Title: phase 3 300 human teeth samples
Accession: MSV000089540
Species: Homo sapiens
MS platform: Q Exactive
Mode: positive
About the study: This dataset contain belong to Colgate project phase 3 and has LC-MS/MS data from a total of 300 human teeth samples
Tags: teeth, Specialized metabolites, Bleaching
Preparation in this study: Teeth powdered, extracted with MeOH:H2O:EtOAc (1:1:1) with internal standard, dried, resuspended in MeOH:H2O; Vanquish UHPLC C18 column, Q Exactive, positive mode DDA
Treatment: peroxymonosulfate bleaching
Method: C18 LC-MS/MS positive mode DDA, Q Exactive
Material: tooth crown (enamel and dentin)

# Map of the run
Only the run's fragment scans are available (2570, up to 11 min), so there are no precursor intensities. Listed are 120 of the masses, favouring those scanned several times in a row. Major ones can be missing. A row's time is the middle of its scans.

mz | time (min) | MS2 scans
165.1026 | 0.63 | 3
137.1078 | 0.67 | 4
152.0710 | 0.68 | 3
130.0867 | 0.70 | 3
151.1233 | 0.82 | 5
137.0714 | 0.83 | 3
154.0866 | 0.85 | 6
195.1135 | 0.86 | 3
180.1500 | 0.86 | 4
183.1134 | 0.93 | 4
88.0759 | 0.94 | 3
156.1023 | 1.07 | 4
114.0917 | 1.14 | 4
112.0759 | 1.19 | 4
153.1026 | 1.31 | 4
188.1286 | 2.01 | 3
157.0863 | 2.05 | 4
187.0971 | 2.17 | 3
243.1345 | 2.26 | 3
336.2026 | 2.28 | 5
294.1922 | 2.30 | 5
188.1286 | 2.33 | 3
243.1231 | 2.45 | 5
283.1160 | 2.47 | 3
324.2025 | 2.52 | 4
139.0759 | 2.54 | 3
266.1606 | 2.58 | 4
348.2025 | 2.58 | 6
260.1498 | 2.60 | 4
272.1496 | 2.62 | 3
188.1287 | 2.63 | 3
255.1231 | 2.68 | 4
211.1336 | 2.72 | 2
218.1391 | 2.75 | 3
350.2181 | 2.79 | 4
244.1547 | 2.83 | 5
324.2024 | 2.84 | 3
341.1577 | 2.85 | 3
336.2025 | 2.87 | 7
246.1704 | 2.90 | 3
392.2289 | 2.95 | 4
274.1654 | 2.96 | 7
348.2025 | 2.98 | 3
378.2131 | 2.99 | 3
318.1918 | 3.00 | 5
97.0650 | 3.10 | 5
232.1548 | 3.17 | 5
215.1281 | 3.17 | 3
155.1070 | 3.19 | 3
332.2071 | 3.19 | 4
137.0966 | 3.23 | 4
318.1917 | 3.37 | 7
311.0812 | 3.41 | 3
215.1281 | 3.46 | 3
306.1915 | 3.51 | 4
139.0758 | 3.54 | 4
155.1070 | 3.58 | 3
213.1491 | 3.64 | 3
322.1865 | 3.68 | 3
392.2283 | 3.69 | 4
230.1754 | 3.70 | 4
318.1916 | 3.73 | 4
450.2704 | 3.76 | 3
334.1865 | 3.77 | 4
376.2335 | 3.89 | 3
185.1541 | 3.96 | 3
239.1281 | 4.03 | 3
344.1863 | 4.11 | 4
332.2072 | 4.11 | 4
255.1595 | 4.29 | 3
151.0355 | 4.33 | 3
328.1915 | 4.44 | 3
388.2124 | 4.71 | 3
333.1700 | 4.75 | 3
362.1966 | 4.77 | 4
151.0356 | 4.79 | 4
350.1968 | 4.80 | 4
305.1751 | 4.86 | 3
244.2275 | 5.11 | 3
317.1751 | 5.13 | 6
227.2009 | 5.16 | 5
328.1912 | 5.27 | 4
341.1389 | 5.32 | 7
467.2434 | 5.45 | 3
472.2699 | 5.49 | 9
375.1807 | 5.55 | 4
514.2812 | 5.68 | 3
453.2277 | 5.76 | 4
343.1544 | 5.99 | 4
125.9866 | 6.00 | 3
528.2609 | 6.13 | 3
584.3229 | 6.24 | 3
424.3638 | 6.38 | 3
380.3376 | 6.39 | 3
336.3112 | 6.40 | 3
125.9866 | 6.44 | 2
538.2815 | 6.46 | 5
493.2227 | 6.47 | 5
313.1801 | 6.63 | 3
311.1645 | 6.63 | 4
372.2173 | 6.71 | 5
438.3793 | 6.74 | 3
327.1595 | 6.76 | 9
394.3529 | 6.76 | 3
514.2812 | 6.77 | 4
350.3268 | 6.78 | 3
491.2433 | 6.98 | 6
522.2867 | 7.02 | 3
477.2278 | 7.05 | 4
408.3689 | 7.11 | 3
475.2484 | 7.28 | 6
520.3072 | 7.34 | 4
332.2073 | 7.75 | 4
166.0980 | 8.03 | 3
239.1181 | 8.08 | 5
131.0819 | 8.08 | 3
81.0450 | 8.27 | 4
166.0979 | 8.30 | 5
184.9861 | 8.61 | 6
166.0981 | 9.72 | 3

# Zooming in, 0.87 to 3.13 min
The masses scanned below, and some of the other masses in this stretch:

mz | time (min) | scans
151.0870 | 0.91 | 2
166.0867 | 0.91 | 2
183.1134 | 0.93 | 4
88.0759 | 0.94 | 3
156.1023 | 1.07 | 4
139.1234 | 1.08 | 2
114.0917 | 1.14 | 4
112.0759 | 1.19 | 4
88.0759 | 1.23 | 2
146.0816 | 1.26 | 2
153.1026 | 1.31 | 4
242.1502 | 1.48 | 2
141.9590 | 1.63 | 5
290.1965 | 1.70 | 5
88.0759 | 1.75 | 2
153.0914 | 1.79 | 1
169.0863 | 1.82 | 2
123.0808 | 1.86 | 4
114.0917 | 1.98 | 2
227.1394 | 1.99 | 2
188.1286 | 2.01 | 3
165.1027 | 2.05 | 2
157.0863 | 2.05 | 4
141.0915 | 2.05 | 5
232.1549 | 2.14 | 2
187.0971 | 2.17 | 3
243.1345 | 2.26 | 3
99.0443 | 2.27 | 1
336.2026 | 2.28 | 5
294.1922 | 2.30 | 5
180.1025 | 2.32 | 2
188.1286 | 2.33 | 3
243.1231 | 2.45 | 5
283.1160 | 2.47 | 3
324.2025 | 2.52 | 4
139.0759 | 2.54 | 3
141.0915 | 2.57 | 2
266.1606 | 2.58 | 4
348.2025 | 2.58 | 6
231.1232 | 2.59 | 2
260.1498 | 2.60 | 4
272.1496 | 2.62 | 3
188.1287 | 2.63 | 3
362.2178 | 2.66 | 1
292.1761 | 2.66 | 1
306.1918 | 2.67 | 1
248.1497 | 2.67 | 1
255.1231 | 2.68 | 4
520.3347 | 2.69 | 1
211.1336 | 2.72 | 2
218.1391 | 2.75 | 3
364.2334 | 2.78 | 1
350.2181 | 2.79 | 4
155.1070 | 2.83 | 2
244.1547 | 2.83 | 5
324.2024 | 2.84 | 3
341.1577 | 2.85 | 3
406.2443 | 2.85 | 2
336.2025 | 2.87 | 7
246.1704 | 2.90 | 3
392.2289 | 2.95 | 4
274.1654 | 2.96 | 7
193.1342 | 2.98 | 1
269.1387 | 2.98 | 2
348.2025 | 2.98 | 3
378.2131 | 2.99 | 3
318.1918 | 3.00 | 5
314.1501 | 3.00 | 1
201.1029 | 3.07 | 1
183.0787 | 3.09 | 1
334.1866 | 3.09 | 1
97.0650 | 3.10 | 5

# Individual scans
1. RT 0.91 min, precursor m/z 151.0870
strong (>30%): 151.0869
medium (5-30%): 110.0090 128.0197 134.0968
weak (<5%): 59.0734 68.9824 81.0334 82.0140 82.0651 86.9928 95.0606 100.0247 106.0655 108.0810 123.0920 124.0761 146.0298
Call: Composition C8H11N2O+; not identified further. This scan alone may not settle the call.

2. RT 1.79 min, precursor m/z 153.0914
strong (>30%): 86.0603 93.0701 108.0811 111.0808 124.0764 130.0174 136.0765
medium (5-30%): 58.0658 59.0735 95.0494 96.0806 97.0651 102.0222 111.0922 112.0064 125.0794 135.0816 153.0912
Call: Likely formula C9H12O2 ([M+H]+, ion C9H13O2+).

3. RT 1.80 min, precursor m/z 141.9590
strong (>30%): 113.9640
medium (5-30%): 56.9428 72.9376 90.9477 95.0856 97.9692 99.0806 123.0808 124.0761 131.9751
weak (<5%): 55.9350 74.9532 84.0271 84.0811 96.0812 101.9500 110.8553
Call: Reads as iron adduct ion (FeC3H4NO2+).

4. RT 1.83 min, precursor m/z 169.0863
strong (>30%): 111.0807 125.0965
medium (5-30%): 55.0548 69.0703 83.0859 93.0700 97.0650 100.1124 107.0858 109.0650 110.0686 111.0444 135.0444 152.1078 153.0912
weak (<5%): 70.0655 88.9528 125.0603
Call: Likely formula C9H12O3 ([M+H]+, ion C9H13O3+).
Peaks: m/z 135.0444 C8H7O2+ | m/z 125.0965 C8H13O+ loss of CO2 | m/z 125.0603 C7H9O2+ loss of C2H4O | m/z 111.0807 C7H11O+ loss of C2H2O2 | m/z 111.0444 C6H7O2+ loss of C3H6O | m/z 109.0650 C7H9O+ loss of C2H4O2 | m/z 107.0858 C8H11+ loss of CH2O3 | m/z 97.0650 C6H9O+ loss of C3H4O2 | m/z 93.0700 C7H9+ loss of C2H4O3 | m/z 83.0859 C6H11+ loss of C3H2O3 | m/z 69.0703 C5H9+ loss of C4H4O3 | m/z 55.0548 C4H7+ loss of C5H6O3

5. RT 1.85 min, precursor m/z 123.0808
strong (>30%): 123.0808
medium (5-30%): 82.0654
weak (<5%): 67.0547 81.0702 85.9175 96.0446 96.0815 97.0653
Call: Composition C8H11O+; not identified further. This scan alone may not settle the call.

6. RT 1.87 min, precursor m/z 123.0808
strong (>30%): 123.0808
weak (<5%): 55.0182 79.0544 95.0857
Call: Likely formula C8H10O ([M+H]+, ion C8H11O+).
Peaks: m/z 95.0857 C7H11+ loss of CO | m/z 79.0544 C6H7+ loss of C2H4O | m/z 55.0182 C3H3O+ loss of C5H8

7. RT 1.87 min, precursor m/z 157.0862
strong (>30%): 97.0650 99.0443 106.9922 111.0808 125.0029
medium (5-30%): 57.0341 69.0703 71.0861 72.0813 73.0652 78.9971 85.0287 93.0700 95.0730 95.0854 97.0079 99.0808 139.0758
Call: Likely formula C8H12O3 ([M+H]+, ion C8H13O3+).
Possible structures for C8H12O3 [M+H]+ (probability): octane-2,4,7-trione, CC(=O)CCC(=O)CC(C)=O (6%) | octane-2,5,6-trione, CCC(=O)C(=O)CCC(C)=O (4%) | none of these (90%)
Peaks: m/z 139.0758 C8H11O2+ loss of H2O | m/z 111.0808 C7H11O+ loss of CH2O2 | m/z 99.0808 C6H11O+ loss of C2H2O2 | m/z 99.0443 C5H7O2+ loss of C3H6O | m/z 97.0650 C6H9O+ loss of C2H4O2 | m/z 95.0854 C7H11+ loss of CH2O3 | m/z 93.0700 C7H9+ loss of CH2O2 + H2O | m/z 85.0287 C4H5O2+ loss of C4H8O | m/z 73.0652 C4H9O+ loss of C4H4O2 | m/z 71.0861 C5H11+ loss of C3H2O3 | m/z 69.0703 C5H9+ loss of C3H4O3 | m/z 57.0341 C3H5O+ loss of C5H8O2

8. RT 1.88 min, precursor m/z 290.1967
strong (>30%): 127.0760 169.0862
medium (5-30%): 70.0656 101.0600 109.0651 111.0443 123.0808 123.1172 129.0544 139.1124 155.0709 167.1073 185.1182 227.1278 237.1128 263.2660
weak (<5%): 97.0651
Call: Best ion formula, uncertain: C14H28NO5+.
Peaks: m/z 227.1278 C12H19O4+ | m/z 185.1182 C10H17O3+ loss of C4H11NO2 | m/z 155.0709 C8H11O3+ | m/z 139.1124 C9H15O+ loss of C5H13NO4 | m/z 129.0544 C6H9O3+ loss of C8H19NO2 | m/z 127.0760 C7H11O2+ loss of C7H17NO3 | m/z 123.1172 C9H15+ loss of C5H13NO5 | m/z 111.0443 C6H7O2+ | m/z 109.0651 C7H9O+ | m/z 101.0600 C5H9O2+ loss of C9H19NO3 | m/z 97.0651 C6H9O+ loss of C8H19NO4

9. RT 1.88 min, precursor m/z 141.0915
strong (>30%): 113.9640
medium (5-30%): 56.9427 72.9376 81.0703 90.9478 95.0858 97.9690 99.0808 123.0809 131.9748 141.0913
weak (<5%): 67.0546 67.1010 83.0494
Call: Likely formula C8H12O2 ([M+H]+, ion C8H13O2+). Some main peaks are unassigned, so the spectrum may be mixed.

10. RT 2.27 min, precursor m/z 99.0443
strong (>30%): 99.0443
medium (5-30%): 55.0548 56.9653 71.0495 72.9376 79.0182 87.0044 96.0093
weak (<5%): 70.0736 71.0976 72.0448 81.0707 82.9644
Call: Composition C5H7O2+; not identified further. This scan alone may not settle the call.

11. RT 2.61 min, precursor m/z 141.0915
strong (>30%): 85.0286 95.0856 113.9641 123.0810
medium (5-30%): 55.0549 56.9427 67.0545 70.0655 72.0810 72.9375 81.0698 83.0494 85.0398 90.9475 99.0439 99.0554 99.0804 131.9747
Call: Likely formula C8H12O2 ([M+H]+, ion C8H13O2+).

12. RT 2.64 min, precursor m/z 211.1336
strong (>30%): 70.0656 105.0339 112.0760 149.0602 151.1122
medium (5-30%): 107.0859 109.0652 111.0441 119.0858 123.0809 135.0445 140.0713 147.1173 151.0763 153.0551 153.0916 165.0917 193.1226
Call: Precursor loses H2O to 193.1226, C2H6O to 165.0917, C2H4O2 to 151.1122, CH2O2 + H2O to 147.1173. Low-mass fragments fit 165.0917 C10H13O2+, 153.0551 C8H9O3+, 151.1122 C10H15O+, 151.0763 C9H11O2+, 147.1173 C11H15+, 140.0713 C7H10NO2+, 119.0858 C9H11+, 111.0441 C6H7O2+, 109.0652 C7H9O+, 107.0859 C8H11+. Formula: undetermined. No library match.

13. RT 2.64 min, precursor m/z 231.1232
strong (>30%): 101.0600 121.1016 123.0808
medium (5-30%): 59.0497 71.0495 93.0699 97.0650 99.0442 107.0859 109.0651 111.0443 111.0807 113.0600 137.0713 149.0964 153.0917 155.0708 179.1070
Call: Likely formula C11H18O5 ([M+H]+, ion C11H19O5+).
Peaks: m/z 155.0708 C8H11O3+ loss of C3H8O2 | m/z 153.0917 C9H13O2+ loss of C2H6O3 | m/z 149.0964 C10H13O+ | m/z 121.1016 C9H13+ loss of C2H6O5 | m/z 113.0600 C6H9O2+ loss of C5H10O3 | m/z 111.0807 C7H11O+ loss of C4H8O4 | m/z 111.0443 C6H7O2+ loss of C5H12O3 | m/z 109.0651 C7H9O+ loss of C4H10O4 | m/z 107.0859 C8H11+ loss of C3H8O5 | m/z 101.0600 C5H9O2+ loss of C6H10O3 | m/z 99.0442 C5H7O2+ loss of C6H12O3 | m/z 97.0650 C6H9O+ loss of C5H10O4 | m/z 93.0699 C7H9+ loss of C4H10O5 | m/z 71.0495 C4H7O+ loss of C7H12O4 | m/z 59.0497 C3H7O+ loss of C8H12O4

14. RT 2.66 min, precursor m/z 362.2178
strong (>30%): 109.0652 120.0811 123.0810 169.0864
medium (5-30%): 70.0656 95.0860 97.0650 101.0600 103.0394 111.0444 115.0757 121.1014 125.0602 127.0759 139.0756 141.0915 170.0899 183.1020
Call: Best ion formula, uncertain: C17H32NO7+.
Peaks: m/z 183.1020 C10H15O3+ loss of C7H17NO4 | m/z 169.0864 C9H13O3+ loss of C8H19NO4 | m/z 141.0915 C8H13O2+ | m/z 139.0756 C8H11O2+ | m/z 127.0759 C7H11O2+ | m/z 125.0602 C7H9O2+ | m/z 121.1014 C9H13+ | m/z 115.0757 C6H11O2+ | m/z 111.0444 C6H7O2+ | m/z 109.0652 C7H9O+ | m/z 103.0394 C4H7O3+ | m/z 101.0600 C5H9O2+ | m/z 97.0650 C6H9O+ | m/z 95.0860 C7H11+

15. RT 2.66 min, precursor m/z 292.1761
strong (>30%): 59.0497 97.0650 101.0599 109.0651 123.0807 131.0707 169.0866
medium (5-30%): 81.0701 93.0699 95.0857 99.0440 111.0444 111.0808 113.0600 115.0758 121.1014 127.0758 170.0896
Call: Likely formula C13H22O6 ([M+NH4]+, ion C13H26NO6+).
Peaks: m/z 131.0707 C6H11O3+ loss of C7H15NO3 | m/z 127.0758 C7H11O2+ loss of C6H15NO4 | m/z 121.1014 C9H13+ | m/z 115.0758 C6H11O2+ loss of C7H15NO4 | m/z 113.0600 C6H9O2+ loss of C7H17NO4 | m/z 111.0808 C7H11O+ loss of C6H15NO5 | m/z 111.0444 C6H7O2+ | m/z 109.0651 C7H9O+ | m/z 101.0599 C5H9O2+ loss of C8H17NO4 | m/z 99.0440 C5H7O2+ loss of C8H19NO4 | m/z 97.0650 C6H9O+ loss of C7H17NO5 | m/z 95.0857 C7H11+ loss of C6H15NO6 | m/z 93.0699 C7H9+ | m/z 81.0701 C6H9+ | m/z 59.0497 C3H7O+

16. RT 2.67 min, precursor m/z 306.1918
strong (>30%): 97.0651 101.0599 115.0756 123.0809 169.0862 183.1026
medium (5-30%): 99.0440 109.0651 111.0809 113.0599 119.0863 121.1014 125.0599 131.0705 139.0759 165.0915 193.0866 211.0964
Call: Composition C14H28NO6+; not identified further. This ion alone may not settle the call.
Peaks: m/z 211.0964 C11H15O4+ | m/z 193.0866 C11H13O3+ | m/z 165.0915 C10H13O2+ | m/z 139.0759 C8H11O2+ | m/z 131.0705 C6H11O3+ loss of C8H17NO3 | m/z 125.0599 C7H9O2+ | m/z 121.1014 C9H13+ | m/z 119.0863 C9H11+ | m/z 115.0756 C6H11O2+ loss of C8H17NO4 | m/z 113.0599 C6H9O2+ loss of C8H19NO4 | m/z 111.0809 C7H11O+ loss of C7H17NO5 | m/z 109.0651 C7H9O+ | m/z 101.0599 C5H9O2+ | m/z 99.0440 C5H7O2+ | m/z 97.0651 C6H9O+

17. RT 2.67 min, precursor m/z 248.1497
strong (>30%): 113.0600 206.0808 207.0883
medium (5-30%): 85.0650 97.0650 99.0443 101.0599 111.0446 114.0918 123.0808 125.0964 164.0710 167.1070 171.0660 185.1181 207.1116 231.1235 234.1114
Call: Elutes with scan 13, and the two masses fit one molecule, C11H18O5, as [M+H]+ there and [M+NH4]+ here. The ion is then C11H22NO5+.
Peaks: m/z 231.1235 C11H19O5+ loss of NH3 | m/z 185.1181 C10H17O3+ loss of CH5NO2 | m/z 171.0660 C8H11O4+ | m/z 167.1070 C10H15O2+ | m/z 164.0710 C9H10NO2+ | m/z 125.0964 C8H13O+ loss of C3H9NO4 | m/z 113.0600 C6H9O2+ loss of C5H13NO3 | m/z 111.0446 C6H7O2+ | m/z 101.0599 C5H9O2+ loss of C6H13NO3 | m/z 99.0443 C5H7O2+ loss of C6H15NO3 | m/z 97.0650 C6H9O+ loss of C5H13NO4 | m/z 85.0650 C5H9O+ loss of C6H13NO4

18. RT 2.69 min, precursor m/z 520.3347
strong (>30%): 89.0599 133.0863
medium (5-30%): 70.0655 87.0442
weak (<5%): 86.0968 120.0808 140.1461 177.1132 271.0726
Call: Likely undecaethylene glycol, OCCOCCOCCOCCOCCOCCOCCOCCOCCOCCOCCO (C22H46O12, [M+NH4]+).
Possible structures for C22H46O12 [M+NH4]+ (probability): undecaethylene glycol, OCCOCCOCCOCCOCCOCCOCCOCCOCCOCCOCCO (78%) | none of these (22%)
Peaks: m/z 133.0863 C6H13O3+ (piece *CCOCCOCCO) | m/z 89.0599 C4H9O2+ (piece *CCOCCO) | m/z 87.0442 C4H7O2+

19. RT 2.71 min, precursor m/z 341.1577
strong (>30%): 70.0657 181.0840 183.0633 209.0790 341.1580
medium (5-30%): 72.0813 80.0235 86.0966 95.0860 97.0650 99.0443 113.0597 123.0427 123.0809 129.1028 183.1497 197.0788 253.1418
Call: Formula candidates: C13H21N6O5+, score 0.75. Top candidate: [M+H]+ of C13H20N6O5. Under C13H21N6O5+: assigned ions: 253.1418 C10H17N6O2+, 209.0790 C7H9N6O2+, 197.0788 C6H9N6O2+, 183.1497 C10H19N2O+, 181.0840 C6H9N6O+, 129.1028 C6H13N2O+, 113.0597 C6H9O2+, 99.0443 C5H7O2+, 97.0650 C6H9O+, 95.0860 C7H11+, 86.0966 C5H12N+, 72.0813 C4H10N+, 70.0657 C4H8N+. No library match.

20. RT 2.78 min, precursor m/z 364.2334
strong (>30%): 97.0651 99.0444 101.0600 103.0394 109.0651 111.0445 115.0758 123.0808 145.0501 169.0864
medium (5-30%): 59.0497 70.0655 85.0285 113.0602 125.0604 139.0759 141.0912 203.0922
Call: Likely formula C17H30O7 ([M+NH4]+, ion C17H34NO7+).
Peaks: m/z 203.0922 C9H15O5+ loss of C8H19NO2 | m/z 169.0864 C9H13O3+ | m/z 145.0501 C6H9O4+ | m/z 141.0912 C8H13O2+ | m/z 139.0759 C8H11O2+ | m/z 125.0604 C7H9O2+ | m/z 115.0758 C6H11O2+ | m/z 113.0602 C6H9O2+ | m/z 111.0445 C6H7O2+ | m/z 109.0651 C7H9O+ | m/z 103.0394 C4H7O3+ | m/z 101.0600 C5H9O2+ | m/z 99.0444 C5H7O2+ | m/z 97.0651 C6H9O+ | m/z 85.0285 C4H5O2+ | m/z 59.0497 C3H7O+

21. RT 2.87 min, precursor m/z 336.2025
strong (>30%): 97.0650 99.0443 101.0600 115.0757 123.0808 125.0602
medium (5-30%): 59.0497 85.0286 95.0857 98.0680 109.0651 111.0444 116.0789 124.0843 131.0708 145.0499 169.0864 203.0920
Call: Likely formula C15H26O7 ([M+NH4]+, ion C15H30NO7+).
Peaks: m/z 203.0920 C9H15O5+ loss of C6H15NO2 | m/z 169.0864 C9H13O3+ | m/z 145.0499 C6H9O4+ loss of C9H21NO3 | m/z 131.0708 C6H11O3+ | m/z 125.0602 C7H9O2+ | m/z 115.0757 C6H11O2+ | m/z 111.0444 C6H7O2+ | m/z 109.0651 C7H9O+ | m/z 101.0600 C5H9O2+ | m/z 99.0443 C5H7O2+ | m/z 97.0650 C6H9O+ | m/z 95.0857 C7H11+ | m/z 85.0286 C4H5O2+ | m/z 59.0497 C3H7O+

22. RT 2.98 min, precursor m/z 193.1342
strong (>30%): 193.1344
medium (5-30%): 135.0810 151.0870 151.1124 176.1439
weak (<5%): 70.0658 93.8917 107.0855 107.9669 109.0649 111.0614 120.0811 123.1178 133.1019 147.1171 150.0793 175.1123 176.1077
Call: Best ion formula, uncertain: C11H17N2O+.
Possible structures for C11H16N2O [M+H]+ (probability): Le-pyrrolopyrazine B, CC(C)Cc1ncc2n(c1=O)CCC2 (13%) | none of these (87%)
Peaks: m/z 193.1344 C11H17N2O+ (precursor) | m/z 176.1077 C11H14NO+ loss of NH3 | m/z 151.1124 C10H15O+ loss of CH2N2 | m/z 151.0870 C8H11N2O+ loss of C3H6 | m/z 150.0793 C8H10N2O+• | m/z 135.0810 C9H11O+ loss of C2H6N2 | m/z 133.1019 C10H13+ loss of CH4N2O | m/z 123.1178 C9H15+ loss of C2H2N2O | m/z 120.0811 C8H10N+ loss of C3H7NO | m/z 109.0649 C7H9O+ loss of C4H8N2 | m/z 107.0855 C8H11+ loss of C3H6N2O | m/z 70.0658 C4H8N+ loss of C7H9NO

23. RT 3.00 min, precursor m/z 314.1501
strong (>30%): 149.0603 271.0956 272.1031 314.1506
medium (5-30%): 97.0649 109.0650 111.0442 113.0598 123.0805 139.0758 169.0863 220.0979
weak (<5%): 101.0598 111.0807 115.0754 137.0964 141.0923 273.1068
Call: Precursor loses C3H6 to 272.1031. Formula candidates: C17H20N3O3+, score 0.87. Top candidate: [M+H]+ of C17H19N3O3. Under C17H20N3O3+: assigned product ions: 272.1031 C14H14N3O3+, 220.0979 C12H14NO3+, 169.0863 C9H13O3+, 149.0603 C9H9O2+, 141.0923 C8H13O2+, 139.0758 C8H11O2+, 137.0964 C9H13O+, 115.0754 C6H11O2+, 113.0598 C6H9O2+, 111.0807 C7H11O+, 111.0442 C6H7O2+, 109.0650 C7H9O+, 101.0598 C5H9O2+, 97.0649 C6H9O+. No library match.

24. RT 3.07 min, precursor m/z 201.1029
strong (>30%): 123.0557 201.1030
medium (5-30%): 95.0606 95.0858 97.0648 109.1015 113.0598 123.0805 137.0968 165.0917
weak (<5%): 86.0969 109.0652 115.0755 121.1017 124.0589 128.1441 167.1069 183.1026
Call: Likely formula C12H12N2O ([M+H]+, ion C12H13N2O+).
Peaks: m/z 201.1030 C12H13N2O+ (precursor) | m/z 123.0557 C6H7N2O+ loss of C6H6 | m/z 97.0648 C6H9O+ loss of C6H4N2 | m/z 95.0606 C5H7N2+ loss of C7H6O

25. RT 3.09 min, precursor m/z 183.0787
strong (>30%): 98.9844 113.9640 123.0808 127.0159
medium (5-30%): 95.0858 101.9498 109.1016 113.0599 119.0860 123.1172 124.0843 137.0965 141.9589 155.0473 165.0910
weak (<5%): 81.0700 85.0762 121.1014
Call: Tentatively Triethyl phosphate, CCOP(=O)(OCC)OCC or a related isomer (C6H15O4P, [M+H]+).
Possible structures for C6H15O4P [M+H]+ (probability): Triethyl phosphate, CCOP(=O)(OCC)OCC (18%) | none of these (82%)
Peaks: m/z 155.0473 C4H12O4P+ loss of C2H4 | m/z 127.0159 C2H8O4P+ loss of C4H8 | m/z 98.9844 H4O4P+ loss of C6H12 | m/z 81.0700 C6H9+

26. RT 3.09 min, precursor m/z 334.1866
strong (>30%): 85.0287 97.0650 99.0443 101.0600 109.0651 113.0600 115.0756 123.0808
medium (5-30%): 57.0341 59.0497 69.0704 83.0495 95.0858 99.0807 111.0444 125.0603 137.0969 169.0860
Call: Likely formula C15H24O7 ([M+NH4]+, ion C15H28NO7+).
Peaks: m/z 169.0860 C9H13O3+ loss of C6H15NO4 | m/z 137.0969 C9H13O+ loss of C6H15NO6 | m/z 125.0603 C7H9O2+ | m/z 115.0756 C6H11O2+ | m/z 113.0600 C6H9O2+ | m/z 111.0444 C6H7O2+ | m/z 109.0651 C7H9O+ | m/z 101.0600 C5H9O2+ | m/z 99.0807 C6H11O+ | m/z 99.0443 C5H7O2+ | m/z 97.0650 C6H9O+ | m/z 95.0858 C7H11+ | m/z 85.0287 C4H5O2+ | m/z 83.0495 C5H7O+ | m/z 69.0704 C5H9+ | m/z 59.0497 C3H7O+ | m/z 57.0341 C3H5O+

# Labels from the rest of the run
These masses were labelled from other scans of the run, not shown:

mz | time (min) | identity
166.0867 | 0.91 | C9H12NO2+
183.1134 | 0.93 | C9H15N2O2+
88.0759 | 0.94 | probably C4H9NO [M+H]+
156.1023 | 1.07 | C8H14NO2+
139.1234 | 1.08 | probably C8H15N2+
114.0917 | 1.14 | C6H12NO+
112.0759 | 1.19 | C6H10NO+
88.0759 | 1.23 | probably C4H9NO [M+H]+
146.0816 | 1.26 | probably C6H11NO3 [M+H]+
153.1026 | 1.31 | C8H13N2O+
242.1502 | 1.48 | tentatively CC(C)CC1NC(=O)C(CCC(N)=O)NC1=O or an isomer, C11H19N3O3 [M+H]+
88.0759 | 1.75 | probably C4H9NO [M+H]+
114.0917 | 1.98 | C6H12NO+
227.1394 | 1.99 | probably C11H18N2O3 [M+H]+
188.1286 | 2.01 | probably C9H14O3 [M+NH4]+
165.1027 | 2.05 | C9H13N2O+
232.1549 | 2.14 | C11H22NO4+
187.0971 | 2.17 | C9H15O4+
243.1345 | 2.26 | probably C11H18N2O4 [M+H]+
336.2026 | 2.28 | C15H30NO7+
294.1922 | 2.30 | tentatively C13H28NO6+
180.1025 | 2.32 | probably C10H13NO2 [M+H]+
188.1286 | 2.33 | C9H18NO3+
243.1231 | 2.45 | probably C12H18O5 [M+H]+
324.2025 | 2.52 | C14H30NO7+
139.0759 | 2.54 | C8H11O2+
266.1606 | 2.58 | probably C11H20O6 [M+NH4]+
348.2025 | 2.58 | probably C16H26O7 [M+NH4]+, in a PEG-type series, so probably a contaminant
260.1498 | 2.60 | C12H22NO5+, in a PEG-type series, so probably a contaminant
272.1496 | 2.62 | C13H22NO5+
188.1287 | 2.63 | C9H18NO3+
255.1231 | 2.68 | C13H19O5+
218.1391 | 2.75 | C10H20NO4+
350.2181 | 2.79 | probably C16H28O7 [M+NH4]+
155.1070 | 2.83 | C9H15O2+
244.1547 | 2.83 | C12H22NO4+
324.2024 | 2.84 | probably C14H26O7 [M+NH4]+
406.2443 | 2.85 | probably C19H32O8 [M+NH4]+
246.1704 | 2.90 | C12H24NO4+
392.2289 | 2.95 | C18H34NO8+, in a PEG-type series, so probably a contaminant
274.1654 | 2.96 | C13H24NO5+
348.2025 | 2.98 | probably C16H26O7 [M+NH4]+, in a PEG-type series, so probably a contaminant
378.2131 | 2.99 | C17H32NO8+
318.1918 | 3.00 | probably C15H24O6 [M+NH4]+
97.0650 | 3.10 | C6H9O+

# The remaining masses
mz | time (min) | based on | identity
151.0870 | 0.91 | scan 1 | probably C8H11N2O+
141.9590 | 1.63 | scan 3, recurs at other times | probably an iron adduct ion (perhaps background, or a peak's tail)
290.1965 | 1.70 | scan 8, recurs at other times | tentatively C14H28NO5+ (perhaps background, or a peak's tail)
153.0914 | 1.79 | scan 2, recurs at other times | probably C9H12O2 [M+H]+ (perhaps background, or a peak's tail)
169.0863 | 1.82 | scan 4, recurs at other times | probably C9H12O3 [M+H]+ (perhaps background, or a peak's tail)
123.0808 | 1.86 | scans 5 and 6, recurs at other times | probably C8H10O [M+H]+ (perhaps background, or a peak's tail)
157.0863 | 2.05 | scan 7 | probably C8H12O3 [M+H]+
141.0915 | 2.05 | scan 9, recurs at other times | probably C8H12O2 [M+H]+ (the spectrum may be mixed) (perhaps background, or a peak's tail)
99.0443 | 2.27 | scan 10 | probably C5H7O2+
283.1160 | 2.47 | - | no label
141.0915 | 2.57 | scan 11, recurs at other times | probably C8H12O2 [M+H]+ (perhaps background, or a peak's tail)
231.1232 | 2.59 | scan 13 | probably C11H18O5 [M+H]+
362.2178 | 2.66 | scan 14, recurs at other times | tentatively C17H32NO7+ (perhaps background, or a peak's tail)
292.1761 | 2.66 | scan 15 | probably C13H22O6 [M+NH4]+
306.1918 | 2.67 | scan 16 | probably C14H28NO6+
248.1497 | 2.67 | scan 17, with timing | probably [M+NH4]+ of the molecule that gives 231.1232 (C11H18O5)
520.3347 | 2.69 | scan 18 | likely undecaethylene glycol, C22H46O12 [M+NH4]+, usually a lab contaminant
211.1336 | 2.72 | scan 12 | no label
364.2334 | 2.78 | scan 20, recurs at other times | probably C17H30O7 [M+NH4]+ (perhaps background, or a peak's tail)
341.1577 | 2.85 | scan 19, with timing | probably [M+Na]+ of the molecule that gives 336.2025 (C15H26O7)
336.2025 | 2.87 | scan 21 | probably C15H26O7 [M+NH4]+
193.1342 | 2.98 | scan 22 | tentatively C11H17N2O+
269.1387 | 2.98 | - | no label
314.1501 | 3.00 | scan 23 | no label
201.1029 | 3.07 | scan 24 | probably C12H12N2O [M+H]+
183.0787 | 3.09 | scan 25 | tentatively Triethyl phosphate or an isomer, C6H15O4P [M+H]+, usually a lab contaminant
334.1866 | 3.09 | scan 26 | probably C15H24O7 [M+NH4]+

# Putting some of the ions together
- At 2.59 min, 2 masses probably come from one molecule, C11H18O5: 231.1232 [M+H]+ and 248.1497 [M+NH4]+.
- At 2.87 min, 2 masses probably come from one molecule, C15H26O7: 336.2025 [M+NH4]+ and 341.1577 [M+Na]+.